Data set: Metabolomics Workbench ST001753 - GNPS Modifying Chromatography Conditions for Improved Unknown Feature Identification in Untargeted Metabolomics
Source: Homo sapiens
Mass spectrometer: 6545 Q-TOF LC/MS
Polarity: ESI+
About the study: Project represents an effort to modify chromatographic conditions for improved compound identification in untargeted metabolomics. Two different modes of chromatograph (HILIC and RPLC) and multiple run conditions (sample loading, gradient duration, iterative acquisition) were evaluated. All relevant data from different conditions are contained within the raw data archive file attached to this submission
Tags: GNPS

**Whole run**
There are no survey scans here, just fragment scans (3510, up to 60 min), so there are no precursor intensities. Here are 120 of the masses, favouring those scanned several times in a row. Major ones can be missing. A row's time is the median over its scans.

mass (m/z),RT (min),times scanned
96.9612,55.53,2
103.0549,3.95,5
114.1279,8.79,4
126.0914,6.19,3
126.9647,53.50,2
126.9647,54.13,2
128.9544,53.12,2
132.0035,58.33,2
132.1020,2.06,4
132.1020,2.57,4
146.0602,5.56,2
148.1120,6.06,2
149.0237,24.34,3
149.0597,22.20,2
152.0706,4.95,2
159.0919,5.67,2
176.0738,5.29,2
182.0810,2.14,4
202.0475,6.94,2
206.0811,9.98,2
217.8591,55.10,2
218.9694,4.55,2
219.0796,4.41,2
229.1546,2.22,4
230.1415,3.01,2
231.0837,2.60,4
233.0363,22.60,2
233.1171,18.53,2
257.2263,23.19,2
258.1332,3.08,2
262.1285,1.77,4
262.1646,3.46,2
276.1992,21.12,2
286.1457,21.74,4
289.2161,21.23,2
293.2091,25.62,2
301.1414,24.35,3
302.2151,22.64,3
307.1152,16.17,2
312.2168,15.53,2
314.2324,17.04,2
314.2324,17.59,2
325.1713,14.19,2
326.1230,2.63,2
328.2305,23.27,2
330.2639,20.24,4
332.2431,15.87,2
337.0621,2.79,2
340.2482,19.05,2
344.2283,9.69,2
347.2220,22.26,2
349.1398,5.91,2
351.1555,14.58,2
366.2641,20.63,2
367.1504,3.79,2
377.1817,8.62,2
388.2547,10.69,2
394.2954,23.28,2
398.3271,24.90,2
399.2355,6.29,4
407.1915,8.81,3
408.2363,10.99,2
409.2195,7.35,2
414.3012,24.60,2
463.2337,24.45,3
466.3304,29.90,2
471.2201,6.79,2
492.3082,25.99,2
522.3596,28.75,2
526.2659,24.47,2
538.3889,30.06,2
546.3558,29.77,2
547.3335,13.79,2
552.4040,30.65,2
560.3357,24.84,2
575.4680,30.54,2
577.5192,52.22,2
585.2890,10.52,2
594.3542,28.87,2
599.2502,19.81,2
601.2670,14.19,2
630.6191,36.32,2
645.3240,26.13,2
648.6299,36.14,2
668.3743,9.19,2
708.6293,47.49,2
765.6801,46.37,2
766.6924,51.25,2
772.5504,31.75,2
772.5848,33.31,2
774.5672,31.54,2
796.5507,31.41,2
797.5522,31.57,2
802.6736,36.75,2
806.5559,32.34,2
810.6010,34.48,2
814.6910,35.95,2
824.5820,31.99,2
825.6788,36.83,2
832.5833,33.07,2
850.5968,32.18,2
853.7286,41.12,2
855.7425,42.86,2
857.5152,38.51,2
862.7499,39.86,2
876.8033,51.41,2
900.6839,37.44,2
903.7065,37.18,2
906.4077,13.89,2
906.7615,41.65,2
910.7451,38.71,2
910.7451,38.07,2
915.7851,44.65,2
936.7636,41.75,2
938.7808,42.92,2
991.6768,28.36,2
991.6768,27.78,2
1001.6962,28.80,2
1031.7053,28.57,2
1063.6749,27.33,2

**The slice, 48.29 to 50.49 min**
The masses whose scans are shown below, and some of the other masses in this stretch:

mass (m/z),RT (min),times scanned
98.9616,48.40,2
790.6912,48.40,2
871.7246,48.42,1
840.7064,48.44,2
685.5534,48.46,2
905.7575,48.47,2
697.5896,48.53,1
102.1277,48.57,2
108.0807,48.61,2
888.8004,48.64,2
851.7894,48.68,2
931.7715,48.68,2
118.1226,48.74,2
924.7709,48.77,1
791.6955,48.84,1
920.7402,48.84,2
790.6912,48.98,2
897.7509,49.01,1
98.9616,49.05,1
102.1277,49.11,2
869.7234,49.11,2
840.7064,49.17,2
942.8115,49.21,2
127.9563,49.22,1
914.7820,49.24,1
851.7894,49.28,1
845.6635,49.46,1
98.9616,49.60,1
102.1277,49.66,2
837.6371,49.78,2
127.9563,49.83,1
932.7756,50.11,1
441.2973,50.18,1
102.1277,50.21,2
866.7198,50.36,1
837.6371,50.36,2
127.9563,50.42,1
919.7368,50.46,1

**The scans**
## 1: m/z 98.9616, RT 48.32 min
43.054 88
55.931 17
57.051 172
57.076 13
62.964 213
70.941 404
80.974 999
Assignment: Reads as inorganic or metal-containing ion. Confidence 0.80.

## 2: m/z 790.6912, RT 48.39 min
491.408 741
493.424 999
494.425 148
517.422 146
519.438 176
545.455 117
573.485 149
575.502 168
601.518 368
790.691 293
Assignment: Lipid: TG 46:3 (C49H88O6, [M+NH4]+).
Annotated peaks:
- 491.408 C31H55O4+
- 493.424 C31H57O4+
- 517.422 C33H57O4+
- 519.438 C33H59O4+
- 545.455 C35H61O4+
- 573.485 C37H65O4+
- 575.502 C37H67O4+
- 601.518 C39H69O4+
- 790.691 C49H92NO6+ precursor

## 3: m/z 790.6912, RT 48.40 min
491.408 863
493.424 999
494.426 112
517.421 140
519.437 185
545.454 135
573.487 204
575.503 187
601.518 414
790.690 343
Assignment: triacylglycerol; TG 46:3; C49H88O6; [M+NH4]+.
Annotated peaks:
- 491.408 C31H55O4+
- 493.424 C31H57O4+
- 517.421 C33H57O4+
- 519.437 C33H59O4+
- 545.454 C35H61O4+
- 573.487 C37H65O4+
- 575.503 C37H67O4+
- 601.518 C39H69O4+
- 790.690 C49H92NO6+ precursor

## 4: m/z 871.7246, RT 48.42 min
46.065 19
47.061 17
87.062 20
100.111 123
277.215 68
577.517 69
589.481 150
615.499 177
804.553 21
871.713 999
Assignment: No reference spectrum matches. No confident formula. Fragments with one fitting formula: 100.111 C6H14N+, 46.065 C2H8N+.

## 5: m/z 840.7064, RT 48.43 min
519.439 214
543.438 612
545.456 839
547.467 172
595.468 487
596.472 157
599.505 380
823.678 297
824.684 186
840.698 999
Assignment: Lipid: TG 50:6 (C53H90O6, [M+NH4]+). Sum composition; the individual chains are not resolved.
Annotated peaks:
- 519.439 C33H59O4+
- 543.438 C35H59O4+
- 545.456 C35H61O4+
- 547.467 C35H63O4+
- 595.468 C39H63O4+
- 599.505 C39H67O4+
- 823.678 C53H91O6+ (NH3 lost)
- 824.684 C53H92O6+•
- 840.698 C53H94NO6+ precursor

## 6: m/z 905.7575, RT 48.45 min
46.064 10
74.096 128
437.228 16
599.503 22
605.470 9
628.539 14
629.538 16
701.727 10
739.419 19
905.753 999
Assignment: Best ion formula, uncertain: C59H101O6+. This scan alone may not settle the call.

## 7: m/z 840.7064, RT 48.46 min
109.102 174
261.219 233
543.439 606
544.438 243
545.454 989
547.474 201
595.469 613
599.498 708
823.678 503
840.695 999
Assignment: The ion is C53H94NO6+. Confidence 0.92. Likely class: Glycerolipids.
Annotated peaks:
- 109.102 C8H13+
- 543.439 C35H59O4+
- 544.438 C34H58NO4+
- 545.454 C35H61O4+
- 595.469 C39H63O4+
- 599.498 C39H67O4+
- 823.678 C53H91O6+ (NH3 lost)

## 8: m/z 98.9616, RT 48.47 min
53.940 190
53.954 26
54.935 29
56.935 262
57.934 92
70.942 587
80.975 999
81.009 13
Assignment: Reads as inorganic or metal-containing ion. Confidence 0.80.

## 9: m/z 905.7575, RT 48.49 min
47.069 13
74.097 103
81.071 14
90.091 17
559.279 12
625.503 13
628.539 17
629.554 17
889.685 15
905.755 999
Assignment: Best ion formula, uncertain: C59H101O6+.

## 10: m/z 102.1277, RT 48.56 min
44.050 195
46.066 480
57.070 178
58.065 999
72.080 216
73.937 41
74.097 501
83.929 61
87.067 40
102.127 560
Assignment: The ion is C6H16N+. Confidence 1.00. Likely class: Organonitrogen compounds. Possibly formed in the source.
Annotated peaks:
- 44.050 C2H6N+ (C4H10 lost)
- 46.066 C2H8N+ (C4H8 lost)
- 57.070 C4H9+ (C2H7N lost)
- 58.065 C3H8N+ (C3H8 lost)
- 72.080 C4H10N+ (C2H6 lost)
- 74.097 C4H12N+ (C2H4 lost)
- 102.127 C6H16N+ precursor

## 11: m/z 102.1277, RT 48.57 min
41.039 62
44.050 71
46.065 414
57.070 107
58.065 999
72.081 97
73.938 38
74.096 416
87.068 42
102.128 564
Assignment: The ion is C6H16N+. Confidence 1.00. Likely class: Organonitrogen compounds. Possibly formed in the source.
Annotated peaks:
- 41.039 C3H5+
- 44.050 C2H6N+ (C4H10 lost)
- 46.065 C2H8N+ (C4H8 lost)
- 57.070 C4H9+ (C2H7N lost)
- 58.065 C3H8N+ (C3H8 lost)
- 72.081 C4H10N+ (C2H6 lost)
- 74.096 C4H12N+ (C2H4 lost)
- 102.128 C6H16N+ precursor

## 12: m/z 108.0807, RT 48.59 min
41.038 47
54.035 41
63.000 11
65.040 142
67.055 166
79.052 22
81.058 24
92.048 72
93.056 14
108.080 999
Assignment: C7H9N, seen as [M+H]+. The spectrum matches 2,6-Dimethylpyridine, Cc1cccc(C)n1 (MSI level 2). Could also be 3,5-Dimethylpyridine (Cc1cncc(C)c1).
Annotated peaks:
- 41.038 C3H5+ (C4H5N lost)
- 67.055 C5H7+ (C2H3N lost)
- 92.048 C6H6N+ (CH4 lost)
- 108.080 C7H10N+ precursor

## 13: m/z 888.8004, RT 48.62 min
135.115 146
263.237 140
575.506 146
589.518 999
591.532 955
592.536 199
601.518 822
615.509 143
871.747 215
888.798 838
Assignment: Level 3: TG 53:3 | C56H102O6 | [M+NH4]+.
Annotated peaks:
- 263.237 C18H31O+
- 575.506 C37H67O4+
- 589.518 C38H69O4+
- 591.532 C38H71O4+
- 601.518 C39H69O4+
- 888.798 C56H106NO6+ precursor

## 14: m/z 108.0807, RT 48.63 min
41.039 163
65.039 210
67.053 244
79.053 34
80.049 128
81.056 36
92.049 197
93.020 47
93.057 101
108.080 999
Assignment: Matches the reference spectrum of 2,6-Dimethylpyridine. Formula C7H9N, ion [M+H]+, structure Cc1cccc(C)n1.
Annotated peaks:
- 41.039 C3H5+ (C4H5N lost)
- 65.039 C5H5+ (C2H5N lost)
- 67.053 C5H7+ (C2H3N lost)
- 79.053 C6H7+ (CH3N lost)
- 80.049 C5H6N+ (C2H4 lost)
- 92.049 C6H6N+ (CH4 lost)
- 93.057 C6H7N+•
- 108.080 C7H10N+ precursor

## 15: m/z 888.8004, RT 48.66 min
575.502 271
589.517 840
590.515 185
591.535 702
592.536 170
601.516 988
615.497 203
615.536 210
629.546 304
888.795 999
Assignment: [M+NH4]+ of TG 53:3, C56H102O6 (rule-based lipid annotation). Only the total of carbons and double bonds is known.
Annotated peaks:
- 575.502 C37H67O4+
- 589.517 C38H69O4+
- 590.515 C37H68NO4+
- 591.535 C38H71O4+
- 601.516 C39H69O4+
- 615.536 C40H71O4+
- 629.546 C41H73O4+
- 888.795 C56H106NO6+ precursor

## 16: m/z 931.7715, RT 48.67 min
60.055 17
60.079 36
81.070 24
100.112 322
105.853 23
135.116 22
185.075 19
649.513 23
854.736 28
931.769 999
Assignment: Best ion formula, uncertain: C56H103N2O8+. Confidence 0.56.
Annotated peaks:
- 81.070 C6H9+
- 100.112 C6H14N+
- 135.116 C10H15+
- 649.513 C38H69N2O6+
- 931.769 C56H103N2O8+ precursor

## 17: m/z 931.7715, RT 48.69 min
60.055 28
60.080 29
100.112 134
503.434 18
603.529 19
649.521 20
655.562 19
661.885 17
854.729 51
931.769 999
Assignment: Best ion formula, uncertain: C56H103N2O8+. Confidence 0.56.
Annotated peaks:
- 60.080 C3H10N+
- 100.112 C6H14N+
- 503.434 C35H55N2+
- 603.529 C34H71N2O6+
- 931.769 C56H103N2O8+ precursor

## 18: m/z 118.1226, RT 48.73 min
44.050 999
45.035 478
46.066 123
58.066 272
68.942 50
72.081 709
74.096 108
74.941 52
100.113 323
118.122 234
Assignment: N,N-Diethylethanolamine, C6H15NO, [M+H]+, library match (level 2). SMILES C(C)N(CC)CCO. (Organic nitrogen compounds > Organonitrogen compounds).
Annotated peaks:
- 44.050 C2H6N+ (C4H10O lost)
- 46.066 C2H8N+ (C4H8O lost)
- 58.066 C3H8N+ (C3H8O lost)
- 72.081 C4H10N+ (C2H6O lost)
- 74.096 C4H12N+ (C2H4O lost)
- 118.122 C6H16NO+ precursor

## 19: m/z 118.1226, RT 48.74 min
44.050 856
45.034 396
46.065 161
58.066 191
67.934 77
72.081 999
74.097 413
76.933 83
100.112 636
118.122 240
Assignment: Level 2: N,N-Diethylethanolamine | C6H15NO | [M+H]+ | CCN(CC)CCO.
Annotated peaks:
- 44.050 C2H6N+ (C4H10O lost)
- 45.034 C2H5O+ (C4H11N lost)
- 46.065 C2H8N+ (C4H8O lost)
- 58.066 C3H8N+ (C3H8O lost)
- 72.081 C4H10N+ (C2H6O lost)
- 74.097 C4H12N+ (C2H4O lost)
- 100.112 C6H14N+ (H2O lost)
- 118.122 C6H16NO+ precursor

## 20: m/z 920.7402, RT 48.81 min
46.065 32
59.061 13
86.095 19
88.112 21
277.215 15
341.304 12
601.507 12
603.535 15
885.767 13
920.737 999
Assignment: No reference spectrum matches. No confident formula. Fragments with one fitting formula: 88.112 C5H14N+, 59.061 C2H7N2+, 46.065 C2H8N+.

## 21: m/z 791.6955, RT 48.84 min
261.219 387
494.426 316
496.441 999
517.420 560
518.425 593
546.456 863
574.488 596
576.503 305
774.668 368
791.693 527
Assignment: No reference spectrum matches. No confident formula. Losses from the precursor: NH3 to 774.668.

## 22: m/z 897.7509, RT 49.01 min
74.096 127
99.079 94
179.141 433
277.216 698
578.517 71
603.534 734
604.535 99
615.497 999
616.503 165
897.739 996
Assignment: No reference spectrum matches. No confident formula. Fragments with one fitting formula: 74.096 C4H12N+.

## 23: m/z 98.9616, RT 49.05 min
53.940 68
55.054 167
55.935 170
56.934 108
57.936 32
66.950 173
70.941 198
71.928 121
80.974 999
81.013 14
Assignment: Reads as inorganic or metal-containing ion. Confidence 0.80.

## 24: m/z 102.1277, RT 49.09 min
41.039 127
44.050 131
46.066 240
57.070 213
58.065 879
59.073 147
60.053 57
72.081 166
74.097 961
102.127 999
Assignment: Likely Triethylamine, CCN(CC)CC (C6H15N, [M+H]+). Confidence 0.79. Likely class: Organonitrogen compounds.
Annotated peaks:
- 41.039 C3H5+
- 44.050 C2H6N+ (C4H10 lost)
- 46.066 C2H8N+ (C4H8 lost)
- 57.070 C4H9+ (C2H7N lost)
- 58.065 C3H8N+ (C3H8 lost)
- 72.081 C4H10N+ (C2H6 lost)
- 74.097 C4H12N+ (C2H4 lost)
- 102.127 C6H16N+ precursor
Candidates for C6H15N [M+H]+, with the chance of each:
- Triethylamine, CCN(CC)CC 79%
- none of these 21%

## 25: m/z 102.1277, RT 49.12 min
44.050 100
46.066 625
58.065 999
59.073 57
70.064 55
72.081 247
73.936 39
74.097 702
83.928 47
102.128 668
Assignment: Likely Triethylamine, CCN(CC)CC (C6H15N, [M+H]+). Confidence 0.80. Likely class: Organonitrogen compounds.
Annotated peaks:
- 44.050 C2H6N+ (C4H10 lost)
- 46.066 C2H8N+ (C4H8 lost)
- 58.065 C3H8N+ (C3H8 lost)
- 72.081 C4H10N+ (C2H6 lost)
- 74.097 C4H12N+ (C2H4 lost)
- 102.128 C6H16N+ precursor
Candidates for C6H15N [M+H]+, with the chance of each:
- Triethylamine, CCN(CC)CC 80%
- none of these 20%

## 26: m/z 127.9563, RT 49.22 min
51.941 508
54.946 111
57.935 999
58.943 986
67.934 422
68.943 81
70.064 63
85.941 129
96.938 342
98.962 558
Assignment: Reads as inorganic or metal-containing ion. Confidence 0.80.

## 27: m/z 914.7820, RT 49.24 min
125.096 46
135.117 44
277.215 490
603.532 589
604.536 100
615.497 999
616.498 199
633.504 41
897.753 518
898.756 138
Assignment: Best ion formula, uncertain: C57H104NO7+.
Annotated peaks:
- 125.096 C8H13O+
- 135.117 C10H15+
- 277.215 C18H29O2+
- 603.532 C39H71O4+
- 615.497 C39H67O5+
- 633.504 C39H69O6+
- 897.753 C57H101O7+ (NH3 lost)

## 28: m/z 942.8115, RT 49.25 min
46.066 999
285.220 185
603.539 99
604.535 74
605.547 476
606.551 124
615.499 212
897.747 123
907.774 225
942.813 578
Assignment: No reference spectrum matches. No confident formula. Losses from the precursor: H2O + NH3 to 907.774. Fragments with one fitting formula: 46.066 C2H8N+.

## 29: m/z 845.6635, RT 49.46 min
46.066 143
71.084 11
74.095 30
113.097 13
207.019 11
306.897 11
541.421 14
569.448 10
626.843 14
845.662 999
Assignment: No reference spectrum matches. No confident formula. Fragments with one fitting formula: 113.097 C7H13O+, 46.066 C2H8N+.

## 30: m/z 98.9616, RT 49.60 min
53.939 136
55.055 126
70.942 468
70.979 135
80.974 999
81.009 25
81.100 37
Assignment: Reads as inorganic or metal-containing ion. Confidence 0.80.

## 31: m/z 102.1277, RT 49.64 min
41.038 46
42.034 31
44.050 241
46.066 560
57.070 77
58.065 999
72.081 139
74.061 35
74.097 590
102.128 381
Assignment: Likely Triethylamine, CCN(CC)CC (C6H15N, [M+H]+). Confidence 0.80. Likely class: Organonitrogen compounds.
Annotated peaks:
- 41.038 C3H5+
- 44.050 C2H6N+ (C4H10 lost)
- 46.066 C2H8N+ (C4H8 lost)
- 57.070 C4H9+ (C2H7N lost)
- 58.065 C3H8N+ (C3H8 lost)
- 72.081 C4H10N+ (C2H6 lost)
- 74.097 C4H12N+ (C2H4 lost)
- 102.128 C6H16N+ precursor
Candidates for C6H15N [M+H]+, with the chance of each:
- Triethylamine, CCN(CC)CC 80%
- none of these 20%

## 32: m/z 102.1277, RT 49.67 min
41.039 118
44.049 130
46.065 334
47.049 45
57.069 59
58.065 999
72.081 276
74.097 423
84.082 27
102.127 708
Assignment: Likely Triethylamine, CCN(CC)CC (C6H15N, [M+H]+). Confidence 0.80. Likely class: Organonitrogen compounds.
Annotated peaks:
- 41.039 C3H5+
- 44.049 C2H6N+ (C4H10 lost)
- 46.065 C2H8N+ (C4H8 lost)
- 57.069 C4H9+ (C2H7N lost)
- 58.065 C3H8N+ (C3H8 lost)
- 72.081 C4H10N+ (C2H6 lost)
- 74.097 C4H12N+ (C2H4 lost)
- 102.127 C6H16N+ precursor
Candidates for C6H15N [M+H]+, with the chance of each:
- Triethylamine, CCN(CC)CC 80%
- none of these 20%

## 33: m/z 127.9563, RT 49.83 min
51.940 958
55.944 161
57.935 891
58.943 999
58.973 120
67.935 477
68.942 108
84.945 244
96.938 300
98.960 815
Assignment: Reads as inorganic or metal-containing ion. Confidence 0.80.

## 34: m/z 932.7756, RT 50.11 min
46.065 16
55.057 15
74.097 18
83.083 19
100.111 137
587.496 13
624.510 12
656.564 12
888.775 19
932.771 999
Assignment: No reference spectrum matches. No confident formula. Fragments with one fitting formula: 100.111 C6H14N+, 74.097 C4H12N+, 46.065 C2H8N+.

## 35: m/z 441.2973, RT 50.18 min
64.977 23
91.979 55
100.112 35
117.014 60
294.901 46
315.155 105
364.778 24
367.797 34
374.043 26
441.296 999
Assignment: Best ion formula, uncertain: C26H42NaO4+.

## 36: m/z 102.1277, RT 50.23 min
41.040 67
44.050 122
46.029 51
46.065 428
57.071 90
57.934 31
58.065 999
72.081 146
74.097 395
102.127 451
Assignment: Likely Triethylamine, CCN(CC)CC (C6H15N, [M+H]+). Confidence 0.80. Likely class: Organonitrogen compounds.
Annotated peaks:
- 44.050 C2H6N+ (C4H10 lost)
- 46.065 C2H8N+ (C4H8 lost)
- 57.071 C4H9+ (C2H7N lost)
- 58.065 C3H8N+ (C3H8 lost)
- 72.081 C4H10N+ (C2H6 lost)
- 74.097 C4H12N+ (C2H4 lost)
- 102.127 C6H16N+ precursor
Candidates for C6H15N [M+H]+, with the chance of each:
- Triethylamine, CCN(CC)CC 80%
- none of these 20%

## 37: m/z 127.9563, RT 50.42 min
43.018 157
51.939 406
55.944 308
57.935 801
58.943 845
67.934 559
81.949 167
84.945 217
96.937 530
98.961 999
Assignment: Reads as inorganic or metal-containing ion. Confidence 0.80.

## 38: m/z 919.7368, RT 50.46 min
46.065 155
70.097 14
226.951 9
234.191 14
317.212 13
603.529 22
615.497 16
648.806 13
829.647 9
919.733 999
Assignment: Best ion formula, uncertain: C57H100NaO7+.

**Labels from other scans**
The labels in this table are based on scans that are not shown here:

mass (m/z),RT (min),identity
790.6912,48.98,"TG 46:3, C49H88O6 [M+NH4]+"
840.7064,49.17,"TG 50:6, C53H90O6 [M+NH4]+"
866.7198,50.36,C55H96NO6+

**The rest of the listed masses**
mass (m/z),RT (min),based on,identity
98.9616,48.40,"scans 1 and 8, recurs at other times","probably an inorganic or metal-containing ion (perhaps background, or a peak's tail)"
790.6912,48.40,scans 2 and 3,"TG 46:3, C49H88O6 [M+NH4]+"
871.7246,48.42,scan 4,unassigned
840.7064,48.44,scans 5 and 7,"TG 50:6, C53H90O6 [M+NH4]+"
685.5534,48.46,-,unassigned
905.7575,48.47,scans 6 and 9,tentatively C59H101O6+
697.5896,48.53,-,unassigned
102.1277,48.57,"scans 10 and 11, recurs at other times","C6H16N+ (perhaps background, or a peak's tail)"
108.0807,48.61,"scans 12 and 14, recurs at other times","putatively 2,6-Dimethylpyridine or an isomer, C7H9N [M+H]+, usually a lab contaminant (perhaps background, or a peak's tail)"
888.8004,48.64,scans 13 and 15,"TG 53:3, C56H102O6 [M+NH4]+"
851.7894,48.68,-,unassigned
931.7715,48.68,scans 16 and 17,tentatively C56H103N2O8+
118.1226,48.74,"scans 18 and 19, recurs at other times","putatively N,N-Diethylethanolamine, C6H15NO [M+H]+, usually a lab contaminant (perhaps background, or a peak's tail)"
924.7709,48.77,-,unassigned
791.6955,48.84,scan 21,unassigned
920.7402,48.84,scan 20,unassigned
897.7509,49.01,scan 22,unassigned
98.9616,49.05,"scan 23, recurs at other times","probably an inorganic or metal-containing ion (perhaps background, or a peak's tail)"
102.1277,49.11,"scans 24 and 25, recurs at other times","likely Triethylamine, C6H15N [M+H]+, usually a lab contaminant (perhaps background, or a peak's tail)"
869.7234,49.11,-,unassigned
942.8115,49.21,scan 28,unassigned
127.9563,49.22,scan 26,probably an inorganic or metal-containing ion
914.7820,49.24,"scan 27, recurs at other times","tentatively C57H104NO7+ (perhaps background, or a peak's tail)"
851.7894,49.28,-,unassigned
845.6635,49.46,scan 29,unassigned
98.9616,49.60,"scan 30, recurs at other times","probably an inorganic or metal-containing ion (perhaps background, or a peak's tail)"
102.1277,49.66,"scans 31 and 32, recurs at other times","likely Triethylamine, C6H15N [M+H]+, usually a lab contaminant (perhaps background, or a peak's tail)"
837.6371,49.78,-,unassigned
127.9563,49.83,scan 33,probably an inorganic or metal-containing ion
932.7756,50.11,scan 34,unassigned
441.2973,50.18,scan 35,tentatively C26H42NaO4+
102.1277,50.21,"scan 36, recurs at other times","likely Triethylamine, C6H15N [M+H]+, usually a lab contaminant (perhaps background, or a peak's tail)"
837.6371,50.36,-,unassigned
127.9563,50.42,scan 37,probably an inorganic or metal-containing ion
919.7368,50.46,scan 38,tentatively C57H100NaO7+